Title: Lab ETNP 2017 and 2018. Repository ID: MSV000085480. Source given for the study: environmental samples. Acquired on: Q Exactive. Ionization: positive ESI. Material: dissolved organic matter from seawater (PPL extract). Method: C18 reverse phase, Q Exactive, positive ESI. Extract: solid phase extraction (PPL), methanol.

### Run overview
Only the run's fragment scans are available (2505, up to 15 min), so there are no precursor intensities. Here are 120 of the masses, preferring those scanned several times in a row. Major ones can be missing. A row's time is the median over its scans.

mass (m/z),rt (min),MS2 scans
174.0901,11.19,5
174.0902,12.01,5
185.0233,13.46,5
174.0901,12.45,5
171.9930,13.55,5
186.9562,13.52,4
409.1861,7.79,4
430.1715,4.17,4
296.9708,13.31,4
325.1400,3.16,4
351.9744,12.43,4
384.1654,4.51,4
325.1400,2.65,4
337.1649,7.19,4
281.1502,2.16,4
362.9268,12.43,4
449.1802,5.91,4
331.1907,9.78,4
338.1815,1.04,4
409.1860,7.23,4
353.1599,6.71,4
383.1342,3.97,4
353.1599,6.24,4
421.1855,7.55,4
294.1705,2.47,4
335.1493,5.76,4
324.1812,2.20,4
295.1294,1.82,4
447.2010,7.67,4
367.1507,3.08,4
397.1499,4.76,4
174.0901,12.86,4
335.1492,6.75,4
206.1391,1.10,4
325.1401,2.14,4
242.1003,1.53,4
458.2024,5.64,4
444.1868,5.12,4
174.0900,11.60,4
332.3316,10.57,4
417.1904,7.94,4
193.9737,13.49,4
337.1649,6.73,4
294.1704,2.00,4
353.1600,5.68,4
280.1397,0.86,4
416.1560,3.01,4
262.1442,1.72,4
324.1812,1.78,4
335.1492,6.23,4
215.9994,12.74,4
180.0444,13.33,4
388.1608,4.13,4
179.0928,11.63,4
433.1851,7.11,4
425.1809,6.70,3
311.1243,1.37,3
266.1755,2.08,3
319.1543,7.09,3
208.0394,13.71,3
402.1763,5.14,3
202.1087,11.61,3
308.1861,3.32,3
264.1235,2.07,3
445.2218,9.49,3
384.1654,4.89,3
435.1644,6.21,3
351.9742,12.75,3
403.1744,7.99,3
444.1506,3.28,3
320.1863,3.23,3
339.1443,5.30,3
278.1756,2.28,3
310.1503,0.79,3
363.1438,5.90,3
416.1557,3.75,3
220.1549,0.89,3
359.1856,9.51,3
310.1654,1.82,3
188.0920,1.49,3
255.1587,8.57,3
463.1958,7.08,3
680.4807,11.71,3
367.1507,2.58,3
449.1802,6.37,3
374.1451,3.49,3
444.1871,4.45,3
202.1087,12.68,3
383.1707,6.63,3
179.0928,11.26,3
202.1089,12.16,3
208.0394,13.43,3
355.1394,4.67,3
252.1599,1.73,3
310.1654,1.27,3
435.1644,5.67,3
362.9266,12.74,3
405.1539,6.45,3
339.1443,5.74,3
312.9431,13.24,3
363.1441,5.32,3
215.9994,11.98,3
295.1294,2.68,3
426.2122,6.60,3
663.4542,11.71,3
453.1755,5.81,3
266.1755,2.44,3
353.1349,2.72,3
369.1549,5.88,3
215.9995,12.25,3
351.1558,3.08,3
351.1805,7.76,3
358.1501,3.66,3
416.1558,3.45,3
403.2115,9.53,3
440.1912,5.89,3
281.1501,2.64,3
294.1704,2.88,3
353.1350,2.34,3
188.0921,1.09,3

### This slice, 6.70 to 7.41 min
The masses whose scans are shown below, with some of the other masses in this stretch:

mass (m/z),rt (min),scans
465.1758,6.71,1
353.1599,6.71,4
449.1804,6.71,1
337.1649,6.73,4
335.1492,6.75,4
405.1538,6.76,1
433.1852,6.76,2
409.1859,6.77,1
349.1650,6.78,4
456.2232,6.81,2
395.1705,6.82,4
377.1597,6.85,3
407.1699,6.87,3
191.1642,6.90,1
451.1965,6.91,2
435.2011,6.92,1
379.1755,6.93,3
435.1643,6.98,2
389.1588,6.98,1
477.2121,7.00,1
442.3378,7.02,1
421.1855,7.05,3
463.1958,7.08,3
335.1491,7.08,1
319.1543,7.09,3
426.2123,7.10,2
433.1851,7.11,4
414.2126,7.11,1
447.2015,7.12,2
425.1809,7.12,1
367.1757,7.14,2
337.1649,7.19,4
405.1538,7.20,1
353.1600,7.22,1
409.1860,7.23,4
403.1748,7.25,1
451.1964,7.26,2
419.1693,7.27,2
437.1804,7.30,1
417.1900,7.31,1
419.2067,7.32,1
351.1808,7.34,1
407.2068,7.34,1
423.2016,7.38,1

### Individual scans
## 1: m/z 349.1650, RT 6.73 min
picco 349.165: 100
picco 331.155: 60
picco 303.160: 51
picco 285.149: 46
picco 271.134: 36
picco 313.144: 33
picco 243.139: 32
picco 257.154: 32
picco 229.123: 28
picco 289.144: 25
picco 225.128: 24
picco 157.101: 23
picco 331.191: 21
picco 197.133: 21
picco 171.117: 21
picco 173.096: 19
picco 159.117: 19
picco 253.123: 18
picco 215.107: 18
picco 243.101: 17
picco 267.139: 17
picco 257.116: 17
Ion formula C19H25O6+; adduct and structure open.
Peak assignments:
157.101 C12H13+
159.117 C12H15+
171.117 C13H15+
173.096 C12H13O+
197.133 C15H17+
215.107 C14H15O2+
225.128 C16H17O+
229.123 C15H17O2+
243.101 C15H15O3+
243.139 C16H19O2+
253.123 C17H17O2+
257.154 C17H21O2+ loss of C2H4O4
267.139 C18H19O2+
271.134 C17H19O3+ loss of C2H6O3
285.149 C18H21O3+ loss of CH2O2 + H2O
289.144 C17H21O4+ loss of C2H4O2
303.160 C18H23O4+ loss of CH2O2
313.144 C19H21O4+ loss of 2 H2O
331.155 C19H23O5+ loss of H2O
349.165 C19H25O6+ (precursor)

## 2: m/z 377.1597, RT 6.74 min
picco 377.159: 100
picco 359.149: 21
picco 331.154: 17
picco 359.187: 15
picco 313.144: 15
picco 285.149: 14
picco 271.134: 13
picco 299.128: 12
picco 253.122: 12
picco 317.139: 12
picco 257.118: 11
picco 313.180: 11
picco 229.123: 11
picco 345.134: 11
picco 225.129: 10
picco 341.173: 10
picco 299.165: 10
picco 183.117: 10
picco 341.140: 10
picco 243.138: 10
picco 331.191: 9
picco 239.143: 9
Ion formula C20H25O7+; adduct and structure open.
Peak assignments:
183.117 C14H15+
225.129 C16H17O+
229.123 C15H17O2+
239.143 C17H19O+
243.138 C16H19O2+
253.122 C17H17O2+
257.118 C16H17O3+
271.134 C17H19O3+
285.149 C18H21O3+ loss of C2H4O4
299.128 C18H19O4+ loss of C2H6O3
299.165 C19H23O3+ loss of CH2O4
313.144 C19H21O4+ loss of CH2O2 + H2O
317.139 C18H21O5+ loss of C2H4O2
331.154 C19H23O5+ loss of CH2O2
341.140 C20H21O5+ loss of 2 H2O
345.134 C19H21O6+ loss of CH4O
359.149 C20H23O6+ loss of H2O
377.159 C20H25O7+ (precursor)

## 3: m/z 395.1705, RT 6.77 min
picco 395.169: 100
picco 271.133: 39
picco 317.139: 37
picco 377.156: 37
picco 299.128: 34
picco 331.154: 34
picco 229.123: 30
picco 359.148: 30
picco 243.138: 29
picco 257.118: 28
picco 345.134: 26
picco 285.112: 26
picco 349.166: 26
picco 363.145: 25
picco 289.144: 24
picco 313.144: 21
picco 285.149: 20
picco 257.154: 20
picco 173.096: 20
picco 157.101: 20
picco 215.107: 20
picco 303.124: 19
C20H27O8+; most likely C20H26O8 as [M+H]+. No structure assigned.
Peak assignments:
157.101 C12H13+
173.096 C12H13O+
215.107 C14H15O2+
229.123 C15H17O2+
243.138 C16H19O2+
257.118 C16H17O3+
257.154 C17H21O2+
271.133 C17H19O3+
285.112 C17H17O4+
285.149 C18H21O3+
289.144 C17H21O4+
299.128 C18H19O4+
303.124 C17H19O5+ loss of C3H8O3
313.144 C19H21O4+
317.139 C18H21O5+ loss of C2H6O3
331.154 C19H23O5+ loss of CH2O2 + H2O
345.134 C19H21O6+
349.166 C19H25O6+ loss of CH2O2
359.148 C20H23O6+ loss of 2 H2O
363.145 C19H23O7+ loss of CH4O
395.169 C20H27O8+ (precursor)

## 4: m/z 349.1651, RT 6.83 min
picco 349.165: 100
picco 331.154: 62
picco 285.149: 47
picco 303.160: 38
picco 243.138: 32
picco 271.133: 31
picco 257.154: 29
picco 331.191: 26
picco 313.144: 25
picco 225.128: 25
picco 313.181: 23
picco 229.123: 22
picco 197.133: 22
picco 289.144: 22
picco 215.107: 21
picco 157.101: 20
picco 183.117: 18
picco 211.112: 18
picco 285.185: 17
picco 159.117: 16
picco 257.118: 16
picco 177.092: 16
Ion formula C19H25O6+; adduct and structure open.
Peak assignments:
157.101 C12H13+
159.117 C12H15+
177.092 C11H13O2+
183.117 C14H15+
197.133 C15H17+
211.112 C15H15O+
215.107 C14H15O2+
225.128 C16H17O+
229.123 C15H17O2+
243.138 C16H19O2+
257.118 C16H17O3+ loss of C3H8O3
257.154 C17H21O2+ loss of C2H4O4
271.133 C17H19O3+ loss of C2H6O3
285.149 C18H21O3+ loss of CH2O2 + H2O
289.144 C17H21O4+ loss of C2H4O2
303.160 C18H23O4+ loss of CH2O2
313.144 C19H21O4+ loss of 2 H2O
331.154 C19H23O5+ loss of H2O
349.165 C19H25O6+ (precursor)

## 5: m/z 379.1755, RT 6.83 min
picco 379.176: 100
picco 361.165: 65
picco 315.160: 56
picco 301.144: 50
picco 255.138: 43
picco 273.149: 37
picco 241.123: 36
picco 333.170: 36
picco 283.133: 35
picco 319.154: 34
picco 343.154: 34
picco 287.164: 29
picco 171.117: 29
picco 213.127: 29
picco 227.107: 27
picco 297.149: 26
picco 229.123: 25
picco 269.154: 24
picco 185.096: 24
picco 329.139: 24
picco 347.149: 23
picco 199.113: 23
Ion formula C20H27O7+; adduct and structure open.
Peak assignments:
171.117 C13H15+
185.096 C13H13O+
199.113 C14H15O+
213.127 C15H17O+
227.107 C15H15O2+
229.123 C15H17O2+
241.123 C16H17O2+
255.138 C17H19O2+
269.154 C18H21O2+
273.149 C17H21O3+
283.133 C18H19O3+
287.164 C18H23O3+ loss of C2H4O4
297.149 C19H21O3+
301.144 C18H21O4+ loss of C2H6O3
315.160 C19H23O4+ loss of CH2O2 + H2O
319.154 C18H23O5+ loss of C2H4O2
329.139 C19H21O5+
333.170 C19H25O5+ loss of CH2O2
343.154 C20H23O5+ loss of 2 H2O
347.149 C19H23O6+ loss of CH4O
361.165 C20H25O6+ loss of H2O
379.176 C20H27O7+ (precursor)

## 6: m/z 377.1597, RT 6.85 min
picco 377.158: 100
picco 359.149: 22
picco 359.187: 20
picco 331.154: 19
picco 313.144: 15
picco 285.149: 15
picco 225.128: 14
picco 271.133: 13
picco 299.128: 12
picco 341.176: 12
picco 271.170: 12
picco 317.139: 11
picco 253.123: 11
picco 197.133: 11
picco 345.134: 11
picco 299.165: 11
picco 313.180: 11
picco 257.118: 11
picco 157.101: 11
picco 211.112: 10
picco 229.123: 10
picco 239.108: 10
Ion formula C20H25O7+; adduct and structure open.
Peak assignments:
157.101 C12H13+
197.133 C15H17+
211.112 C15H15O+
225.128 C16H17O+
229.123 C15H17O2+
239.108 C16H15O2+
253.123 C17H17O2+
257.118 C16H17O3+
271.133 C17H19O3+
271.170 C18H23O2+
285.149 C18H21O3+ loss of C2H4O4
299.128 C18H19O4+ loss of C2H6O3
299.165 C19H23O3+ loss of CH2O4
313.144 C19H21O4+ loss of CH2O2 + H2O
317.139 C18H21O5+ loss of C2H4O2
331.154 C19H23O5+ loss of CH2O2
345.134 C19H21O6+ loss of CH4O
359.149 C20H23O6+ loss of H2O
377.158 C20H25O7+ (precursor)

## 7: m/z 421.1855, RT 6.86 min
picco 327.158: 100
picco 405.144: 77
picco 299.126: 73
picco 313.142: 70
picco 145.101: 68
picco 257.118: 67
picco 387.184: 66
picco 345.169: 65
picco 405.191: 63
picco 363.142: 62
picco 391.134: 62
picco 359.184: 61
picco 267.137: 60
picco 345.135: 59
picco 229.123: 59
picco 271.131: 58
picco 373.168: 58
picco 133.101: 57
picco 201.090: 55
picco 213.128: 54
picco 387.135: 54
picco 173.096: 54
Ion formula probably C22H29O8+.
Peak assignments:
133.101 C10H13+
145.101 C11H13+
173.096 C12H13O+
213.128 C15H17O+
229.123 C15H17O2+
257.118 C16H17O3+
267.137 C18H19O2+
345.135 C19H21O6+ loss of C3H8O2
345.169 C20H25O5+ loss of C2H4O3
359.184 C21H27O5+ loss of CH2O3

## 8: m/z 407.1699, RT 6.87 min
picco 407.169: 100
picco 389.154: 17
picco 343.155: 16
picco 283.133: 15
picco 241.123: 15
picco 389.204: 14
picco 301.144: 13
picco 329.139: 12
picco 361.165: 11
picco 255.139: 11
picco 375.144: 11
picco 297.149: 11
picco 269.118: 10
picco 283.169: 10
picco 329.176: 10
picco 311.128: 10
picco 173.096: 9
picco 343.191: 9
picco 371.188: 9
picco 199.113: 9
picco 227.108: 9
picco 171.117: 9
C21H27O8+; most likely C21H26O8 as [M+H]+. No structure assigned.
Peak assignments:
171.117 C13H15+
173.096 C12H13O+
199.113 C14H15O+
227.108 C15H15O2+
241.123 C16H17O2+
255.139 C17H19O2+
269.118 C17H17O3+
283.133 C18H19O3+
283.169 C19H23O2+
297.149 C19H21O3+
301.144 C18H21O4+
311.128 C19H19O4+
329.139 C19H21O5+ loss of C2H6O3
329.176 C20H25O4+ loss of CH2O4
343.155 C20H23O5+ loss of CH2O2 + H2O
361.165 C20H25O6+ loss of CH2O2
375.144 C20H23O7+ loss of CH4O
407.169 C21H27O8+ (precursor)

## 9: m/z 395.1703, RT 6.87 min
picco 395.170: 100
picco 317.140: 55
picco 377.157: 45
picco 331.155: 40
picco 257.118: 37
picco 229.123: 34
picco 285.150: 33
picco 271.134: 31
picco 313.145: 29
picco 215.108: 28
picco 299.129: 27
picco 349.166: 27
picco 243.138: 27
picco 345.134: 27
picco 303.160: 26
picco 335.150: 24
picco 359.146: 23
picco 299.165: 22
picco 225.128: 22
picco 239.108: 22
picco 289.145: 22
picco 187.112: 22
C20H27O8+; most likely C20H26O8 as [M+H]+. No structure assigned.
Peak assignments:
187.112 C13H15O+
215.108 C14H15O2+
225.128 C16H17O+
229.123 C15H17O2+
243.138 C16H19O2+
257.118 C16H17O3+
271.134 C17H19O3+
285.150 C18H21O3+
289.145 C17H21O4+
299.129 C18H19O4+
299.165 C19H23O3+ loss of CH4O5
303.160 C18H23O4+ loss of C2H4O4
313.145 C19H21O4+
317.140 C18H21O5+ loss of C2H6O3
331.155 C19H23O5+ loss of CH2O2 + H2O
335.150 C18H23O6+ loss of C2H4O2
345.134 C19H21O6+
349.166 C19H25O6+ loss of CH2O2
395.170 C20H27O8+ (precursor)

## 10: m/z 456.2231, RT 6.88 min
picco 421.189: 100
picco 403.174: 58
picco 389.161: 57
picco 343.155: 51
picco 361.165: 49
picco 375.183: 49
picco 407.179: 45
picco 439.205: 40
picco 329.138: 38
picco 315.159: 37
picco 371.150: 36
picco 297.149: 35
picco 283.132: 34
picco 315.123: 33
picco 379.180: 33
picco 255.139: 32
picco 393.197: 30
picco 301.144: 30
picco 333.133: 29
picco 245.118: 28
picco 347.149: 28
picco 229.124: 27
Ion formula C22H34NO9+; adduct and structure open.
Peak assignments:
229.124 C15H17O2+
245.118 C15H17O3+
297.149 C19H21O3+
315.159 C19H23O4+
329.138 C19H21O5+
343.155 C20H23O5+
347.149 C19H23O6+
361.165 C20H25O6+
371.150 C21H23O6+
389.161 C21H25O7+

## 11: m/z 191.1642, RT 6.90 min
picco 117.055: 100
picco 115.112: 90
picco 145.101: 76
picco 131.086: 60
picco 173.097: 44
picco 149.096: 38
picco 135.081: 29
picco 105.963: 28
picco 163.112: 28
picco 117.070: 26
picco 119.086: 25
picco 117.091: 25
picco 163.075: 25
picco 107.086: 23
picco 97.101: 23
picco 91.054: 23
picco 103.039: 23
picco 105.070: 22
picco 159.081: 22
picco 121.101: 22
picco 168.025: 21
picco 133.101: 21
Ion formula probably C10H23O3+. Much of the strong signal is not assigned to this ion.

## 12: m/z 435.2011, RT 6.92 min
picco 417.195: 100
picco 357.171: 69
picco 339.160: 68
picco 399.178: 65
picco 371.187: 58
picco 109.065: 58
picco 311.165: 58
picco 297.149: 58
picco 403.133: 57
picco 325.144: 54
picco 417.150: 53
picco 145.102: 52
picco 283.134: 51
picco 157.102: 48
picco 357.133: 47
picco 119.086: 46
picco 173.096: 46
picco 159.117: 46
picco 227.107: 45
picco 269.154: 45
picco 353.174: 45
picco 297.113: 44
Ion formula probably C23H31O8+.
Peak assignments:
109.065 C7H9O+
119.086 C9H11+
145.102 C11H13+
157.102 C12H13+
159.117 C12H15+
173.096 C12H13O+
227.107 C15H15O2+
269.154 C18H21O2+
283.134 C18H19O3+
297.149 C19H21O3+
311.165 C20H23O3+
325.144 C20H21O4+
339.160 C21H23O4+
353.174 C22H25O4+
357.133 C20H21O6+
357.171 C21H25O5+ loss of C2H6O3
371.187 C22H27O5+ loss of CH2O2 + H2O

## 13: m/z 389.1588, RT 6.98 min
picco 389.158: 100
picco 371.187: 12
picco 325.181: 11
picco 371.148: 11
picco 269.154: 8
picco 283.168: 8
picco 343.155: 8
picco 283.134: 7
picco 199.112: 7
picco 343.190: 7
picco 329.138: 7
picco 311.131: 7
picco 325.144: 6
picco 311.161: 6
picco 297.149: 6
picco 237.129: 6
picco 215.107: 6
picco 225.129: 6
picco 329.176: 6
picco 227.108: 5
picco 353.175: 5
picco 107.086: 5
Ion formula probably C21H25O7+.
Peak assignments:
107.086 C8H11+
199.112 C14H15O+
215.107 C14H15O2+
225.129 C16H17O+
237.129 C17H17O+
269.154 C18H21O2+
283.134 C18H19O3+
297.149 C19H21O3+ loss of C2H4O4
325.144 C20H21O4+ loss of CH2O2 + H2O
329.138 C19H21O5+ loss of C2H4O2
343.155 C20H23O5+ loss of CH2O2
371.148 C21H23O6+ loss of H2O
389.158 C21H25O7+ (precursor)

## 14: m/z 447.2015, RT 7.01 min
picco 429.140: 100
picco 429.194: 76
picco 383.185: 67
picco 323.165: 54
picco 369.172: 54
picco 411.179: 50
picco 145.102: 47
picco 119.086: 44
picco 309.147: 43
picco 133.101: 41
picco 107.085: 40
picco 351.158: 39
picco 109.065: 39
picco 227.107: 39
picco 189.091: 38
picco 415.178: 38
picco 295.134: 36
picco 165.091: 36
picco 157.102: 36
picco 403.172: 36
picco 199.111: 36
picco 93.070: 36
C24H31O8+; most likely C24H30O8 as [M+H]+. No structure assigned.
Possible structures for C24H30O8 [M+H]+ (probability):
COC(=O)C1C(O)C2=CC(=O)CCC2(C)C23OC2CC2(C)C(CCC24CC(O)C(=O)O4)C13 40%
something else 60%
Peak assignments:
93.070 C7H9+
107.085 C8H11+
109.065 C7H9O+
119.086 C9H11+
133.101 C10H13+
145.102 C11H13+
157.102 C12H13+
165.091 C10H13O2+
189.091 C12H13O2+
199.111 C14H15O+
227.107 C15H15O2+
295.134 C19H19O3+
323.165 C21H23O3+
351.158 C22H23O4+
369.172 C22H25O5+ loss of C2H6O3
383.185 C23H27O5+ loss of CH2O2 + H2O
411.179 C24H27O6+ loss of 2 H2O

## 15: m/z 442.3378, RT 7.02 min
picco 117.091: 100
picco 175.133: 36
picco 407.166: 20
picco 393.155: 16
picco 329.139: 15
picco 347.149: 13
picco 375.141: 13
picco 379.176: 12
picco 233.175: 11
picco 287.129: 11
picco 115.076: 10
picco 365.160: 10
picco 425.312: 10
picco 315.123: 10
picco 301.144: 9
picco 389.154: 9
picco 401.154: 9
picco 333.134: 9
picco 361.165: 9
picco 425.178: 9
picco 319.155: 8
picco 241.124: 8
Likely PPG (7), CC(O)COC(C)COC(C)COC(C)COC(C)COC(C)COC(C)CO or a close isomer (C21H44O8, [M+NH4]+). Likely class: Organooxygen compounds.
Possible structures for C21H44O8 [M+NH4]+ (probability):
PPG (7), CC(O)COC(C)COC(C)COC(C)COC(C)COC(C)COC(C)CO 16%
something else 84%
Peak assignments:
115.076 C6H11O2+
117.091 C6H13O2+
175.133 C9H19O3+
233.175 C12H25O4+
425.312 C21H45O8+ loss of NH3

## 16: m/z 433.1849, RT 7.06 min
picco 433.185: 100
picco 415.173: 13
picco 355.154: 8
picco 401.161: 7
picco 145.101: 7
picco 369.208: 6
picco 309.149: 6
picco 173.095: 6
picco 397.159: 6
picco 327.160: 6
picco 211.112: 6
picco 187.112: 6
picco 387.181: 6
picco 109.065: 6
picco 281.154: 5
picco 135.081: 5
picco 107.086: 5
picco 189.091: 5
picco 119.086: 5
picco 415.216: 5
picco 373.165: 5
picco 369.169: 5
C23H29O8+; most likely C23H28O8 as [M+H]+. No structure assigned. A better scan would help confirm this.
Possible structures for C23H28O8 [M+H]+ (probability):
Salvinorin A, COC(=O)C1CC(OC(C)=O)C(=O)C2C1(C)CCC1C(=O)OC(c3ccoc3)CC12C 14%
COC(=O)C1=CCC23CCC(C(C)(C=CC=C(C)C(=O)O)OC2=O)C3(C(=O)OC)CC1 9%
COC(=O)C1C(=O)OC2(C=C(C)C(C)=O)C1(C)CC1OC(=O)C23CCC(=O)C(C)(C)C13 (in silico) 3%
something else 74%
Peak assignments:
107.086 C8H11+
109.065 C7H9O+
119.086 C9H11+
135.081 C9H11O+
145.101 C11H13+
187.112 C13H15O+
189.091 C12H13O2+
211.112 C15H15O+
281.154 C19H21O2+
309.149 C20H21O3+
327.160 C20H23O4+
355.154 C21H23O5+ loss of C2H6O3
369.169 C22H25O5+ loss of CH2O2 + H2O
373.165 C21H25O6+ loss of C2H4O2
387.181 C22H27O6+ loss of CH2O2
401.161 C22H25O7+ loss of CH4O
433.185 C23H29O8+ (precursor)

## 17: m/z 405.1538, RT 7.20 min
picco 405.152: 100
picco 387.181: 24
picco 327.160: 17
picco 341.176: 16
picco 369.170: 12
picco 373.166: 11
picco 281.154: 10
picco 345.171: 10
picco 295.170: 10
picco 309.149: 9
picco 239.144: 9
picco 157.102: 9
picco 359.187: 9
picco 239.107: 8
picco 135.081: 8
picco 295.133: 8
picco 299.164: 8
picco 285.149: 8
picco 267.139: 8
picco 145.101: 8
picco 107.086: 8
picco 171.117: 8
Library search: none. No formula scored well. Low-mass fragments fit 171.117 C13H15+, 157.102 C12H13+, 145.101 C11H13+, 135.081 C9H11O+, 107.086 C8H11+.

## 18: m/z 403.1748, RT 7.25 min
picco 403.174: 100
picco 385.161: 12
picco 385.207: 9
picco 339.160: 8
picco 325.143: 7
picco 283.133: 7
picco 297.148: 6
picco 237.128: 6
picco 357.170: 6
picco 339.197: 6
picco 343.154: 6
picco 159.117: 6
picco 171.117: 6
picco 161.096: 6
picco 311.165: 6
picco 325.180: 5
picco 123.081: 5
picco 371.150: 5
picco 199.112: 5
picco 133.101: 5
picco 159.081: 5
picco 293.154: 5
Ion formula probably C22H27O7+. A better scan would help confirm this.
Peak assignments:
123.081 C8H11O+
133.101 C10H13+
159.081 C11H11O+
159.117 C12H15+
161.096 C11H13O+
171.117 C13H15+
199.112 C14H15O+
237.128 C17H17O+
283.133 C18H19O3+
293.154 C20H21O2+
297.148 C19H21O3+
311.165 C20H23O3+ loss of C2H4O4
325.143 C20H21O4+ loss of C2H6O3
325.180 C21H25O3+ loss of CH2O4
339.160 C21H23O4+ loss of CH2O2 + H2O
343.154 C20H23O5+ loss of C2H4O2
357.170 C21H25O5+ loss of CH2O2
371.150 C21H23O6+ loss of CH4O
403.174 C22H27O7+ (precursor)

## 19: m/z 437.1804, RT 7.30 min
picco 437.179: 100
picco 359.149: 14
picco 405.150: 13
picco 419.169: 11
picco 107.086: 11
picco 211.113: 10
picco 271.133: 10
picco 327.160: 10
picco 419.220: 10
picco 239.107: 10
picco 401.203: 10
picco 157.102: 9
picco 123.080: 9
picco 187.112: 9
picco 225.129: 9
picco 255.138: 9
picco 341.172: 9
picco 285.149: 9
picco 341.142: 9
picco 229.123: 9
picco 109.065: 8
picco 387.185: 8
Ion formula probably C22H29O9+.
Possible structures for C22H28O9 [M+H]+ (probability):
holocanthone, CC(=O)OC1C(=O)OC2CC3C(C)=CC(=O)C(O)C3(C)C3C4(O)OCC23C1C(C)C4O 29%
something else 71%
Peak assignments:
107.086 C8H11+
109.065 C7H9O+
123.080 C8H11O+
157.102 C12H13+
187.112 C13H15O+
211.113 C15H15O+
229.123 C15H17O2+
239.107 C16H15O2+
255.138 C17H19O2+
271.133 C17H19O3+
285.149 C18H21O3+
327.160 C20H23O4+
359.149 C20H23O6+ loss of C2H6O3
419.169 C22H27O8+ loss of H2O
437.179 C22H29O9+ (precursor)

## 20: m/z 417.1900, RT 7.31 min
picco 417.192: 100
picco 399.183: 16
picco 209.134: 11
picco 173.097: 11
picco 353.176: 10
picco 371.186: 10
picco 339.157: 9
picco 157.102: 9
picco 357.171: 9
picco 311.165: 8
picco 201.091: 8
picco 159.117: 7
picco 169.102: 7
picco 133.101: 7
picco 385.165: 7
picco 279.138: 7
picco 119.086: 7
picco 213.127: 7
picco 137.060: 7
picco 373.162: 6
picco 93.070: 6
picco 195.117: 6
Ion formula C23H29O7+; adduct and structure open. A better scan would help confirm this.
Peak assignments:
93.070 C7H9+
119.086 C9H11+
133.101 C10H13+
137.060 C8H9O2+
157.102 C12H13+
159.117 C12H15+
169.102 C13H13+
173.097 C12H13O+
195.117 C15H15+
201.091 C13H13O2+
213.127 C15H17O+
279.138 C19H19O2+
311.165 C20H23O3+
353.176 C22H25O4+ loss of CH2O2 + H2O
357.171 C21H25O5+ loss of C2H4O2
371.186 C22H27O5+ loss of CH2O2
385.165 C22H25O6+ loss of CH4O
417.192 C23H29O7+ (precursor)

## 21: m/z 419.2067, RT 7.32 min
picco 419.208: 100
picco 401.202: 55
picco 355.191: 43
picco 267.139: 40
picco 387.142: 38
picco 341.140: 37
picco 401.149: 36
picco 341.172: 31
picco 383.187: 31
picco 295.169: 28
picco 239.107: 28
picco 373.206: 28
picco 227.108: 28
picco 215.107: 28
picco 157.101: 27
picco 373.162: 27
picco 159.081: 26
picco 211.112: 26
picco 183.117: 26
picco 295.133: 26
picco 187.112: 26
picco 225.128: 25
Ion formula C23H31O7+; adduct and structure open.
Peak assignments:
157.101 C12H13+
159.081 C11H11O+
183.117 C14H15+
187.112 C13H15O+
211.112 C15H15O+
215.107 C14H15O2+
225.128 C16H17O+
227.108 C15H15O2+
239.107 C16H15O2+
267.139 C18H19O2+
295.169 C20H23O2+
341.140 C20H21O5+
355.191 C22H27O4+ loss of CH2O2 + H2O
383.187 C23H27O5+ loss of 2 H2O
419.208 C23H31O7+ (precursor)

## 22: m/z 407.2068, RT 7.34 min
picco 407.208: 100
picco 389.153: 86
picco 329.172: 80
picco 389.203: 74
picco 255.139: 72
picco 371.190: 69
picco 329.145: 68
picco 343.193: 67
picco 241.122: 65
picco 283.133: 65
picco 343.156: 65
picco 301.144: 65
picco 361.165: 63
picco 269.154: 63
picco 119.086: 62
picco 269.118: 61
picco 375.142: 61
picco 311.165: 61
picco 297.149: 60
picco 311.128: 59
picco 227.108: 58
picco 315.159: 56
C22H31O7+; most likely C22H30O7 as [M+H]+. No structure assigned.
Peak assignments:
119.086 C9H11+
227.108 C15H15O2+
241.122 C16H17O2+
255.139 C17H19O2+
269.154 C18H21O2+
297.149 C19H21O3+
301.144 C18H21O4+
311.128 C19H19O4+
311.165 C20H23O3+
315.159 C19H23O4+ loss of C3H8O3
343.156 C20H23O5+
361.165 C20H25O6+ loss of C2H6O
407.208 C22H31O7+ (precursor)

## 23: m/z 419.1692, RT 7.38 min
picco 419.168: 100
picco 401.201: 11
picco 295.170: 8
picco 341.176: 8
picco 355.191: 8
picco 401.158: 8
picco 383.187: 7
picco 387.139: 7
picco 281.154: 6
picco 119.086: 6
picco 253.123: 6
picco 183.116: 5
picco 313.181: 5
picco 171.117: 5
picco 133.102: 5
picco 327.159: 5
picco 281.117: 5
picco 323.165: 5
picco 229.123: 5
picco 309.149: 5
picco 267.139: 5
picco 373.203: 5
Ion formula probably C20H28NaO8+. This ion alone may not settle the call.
Peak assignments:
119.086 C9H11+
133.102 C10H13+
171.117 C13H15+
229.123 C15H17O2+
253.123 C17H17O2+
267.139 C18H19O2+
281.117 C18H17O3+
281.154 C19H21O2+
327.159 C20H23O4+
401.158 C20H26NaO7+ loss of H2O
419.168 C20H28NaO8+ (precursor)

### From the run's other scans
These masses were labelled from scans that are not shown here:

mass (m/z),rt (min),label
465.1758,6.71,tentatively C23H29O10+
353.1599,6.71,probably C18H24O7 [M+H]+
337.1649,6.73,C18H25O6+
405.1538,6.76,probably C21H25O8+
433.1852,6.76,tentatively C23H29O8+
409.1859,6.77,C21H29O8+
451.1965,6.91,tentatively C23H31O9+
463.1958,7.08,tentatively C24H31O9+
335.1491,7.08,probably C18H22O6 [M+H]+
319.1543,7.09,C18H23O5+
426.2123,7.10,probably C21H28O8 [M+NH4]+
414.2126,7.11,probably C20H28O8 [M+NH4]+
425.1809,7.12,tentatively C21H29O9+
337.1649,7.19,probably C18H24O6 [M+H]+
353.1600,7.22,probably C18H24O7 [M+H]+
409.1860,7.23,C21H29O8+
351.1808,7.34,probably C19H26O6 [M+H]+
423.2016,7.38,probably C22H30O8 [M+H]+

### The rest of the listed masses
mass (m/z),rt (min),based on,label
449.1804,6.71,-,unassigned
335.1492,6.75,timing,probably [M+H-H2O]+ of the molecule that gives 353.1599 (C18H24O7)
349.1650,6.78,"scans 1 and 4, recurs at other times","C19H25O6+ (perhaps background, or a peak's tail)"
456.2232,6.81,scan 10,C22H34NO9+
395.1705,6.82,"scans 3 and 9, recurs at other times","probably C20H26O8 [M+H]+ (perhaps background, or a peak's tail)"
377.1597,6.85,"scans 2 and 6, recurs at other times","C20H25O7+ (perhaps background, or a peak's tail)"
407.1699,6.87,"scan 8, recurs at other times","probably C21H26O8 [M+H]+ (perhaps background, or a peak's tail)"
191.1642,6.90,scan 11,tentatively C10H23O3+ (the spectrum may be mixed)
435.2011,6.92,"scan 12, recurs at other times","tentatively C23H31O8+ (perhaps background, or a peak's tail)"
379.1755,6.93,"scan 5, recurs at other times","C20H27O7+ (perhaps background, or a peak's tail)"
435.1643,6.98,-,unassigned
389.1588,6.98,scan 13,tentatively C21H25O7+
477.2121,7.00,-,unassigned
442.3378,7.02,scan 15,"likely PPG (7) or an isomer, C21H44O8 [M+NH4]+, usually a lab contaminant"
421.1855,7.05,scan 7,tentatively C22H29O8+
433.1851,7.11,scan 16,probably C23H28O8 [M+H]+
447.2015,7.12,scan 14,probably C24H30O8 [M+H]+
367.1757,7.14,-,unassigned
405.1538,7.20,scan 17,unassigned
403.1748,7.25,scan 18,tentatively C22H27O7+
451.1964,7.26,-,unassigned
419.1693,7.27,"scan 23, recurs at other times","tentatively C20H28NaO8+ (perhaps background, or a peak's tail)"
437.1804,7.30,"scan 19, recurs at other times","tentatively C22H29O9+ (perhaps background, or a peak's tail)"
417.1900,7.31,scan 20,probably C23H29O7+
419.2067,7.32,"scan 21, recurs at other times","C23H31O7+ (perhaps background, or a peak's tail)"
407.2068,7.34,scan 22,probably C22H30O7 [M+H]+

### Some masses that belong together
- At 6.71 min, 2 masses probably come from one molecule, C18H24O7: 353.1599 [M+H]+ and 335.1492 [M+H-H2O]+.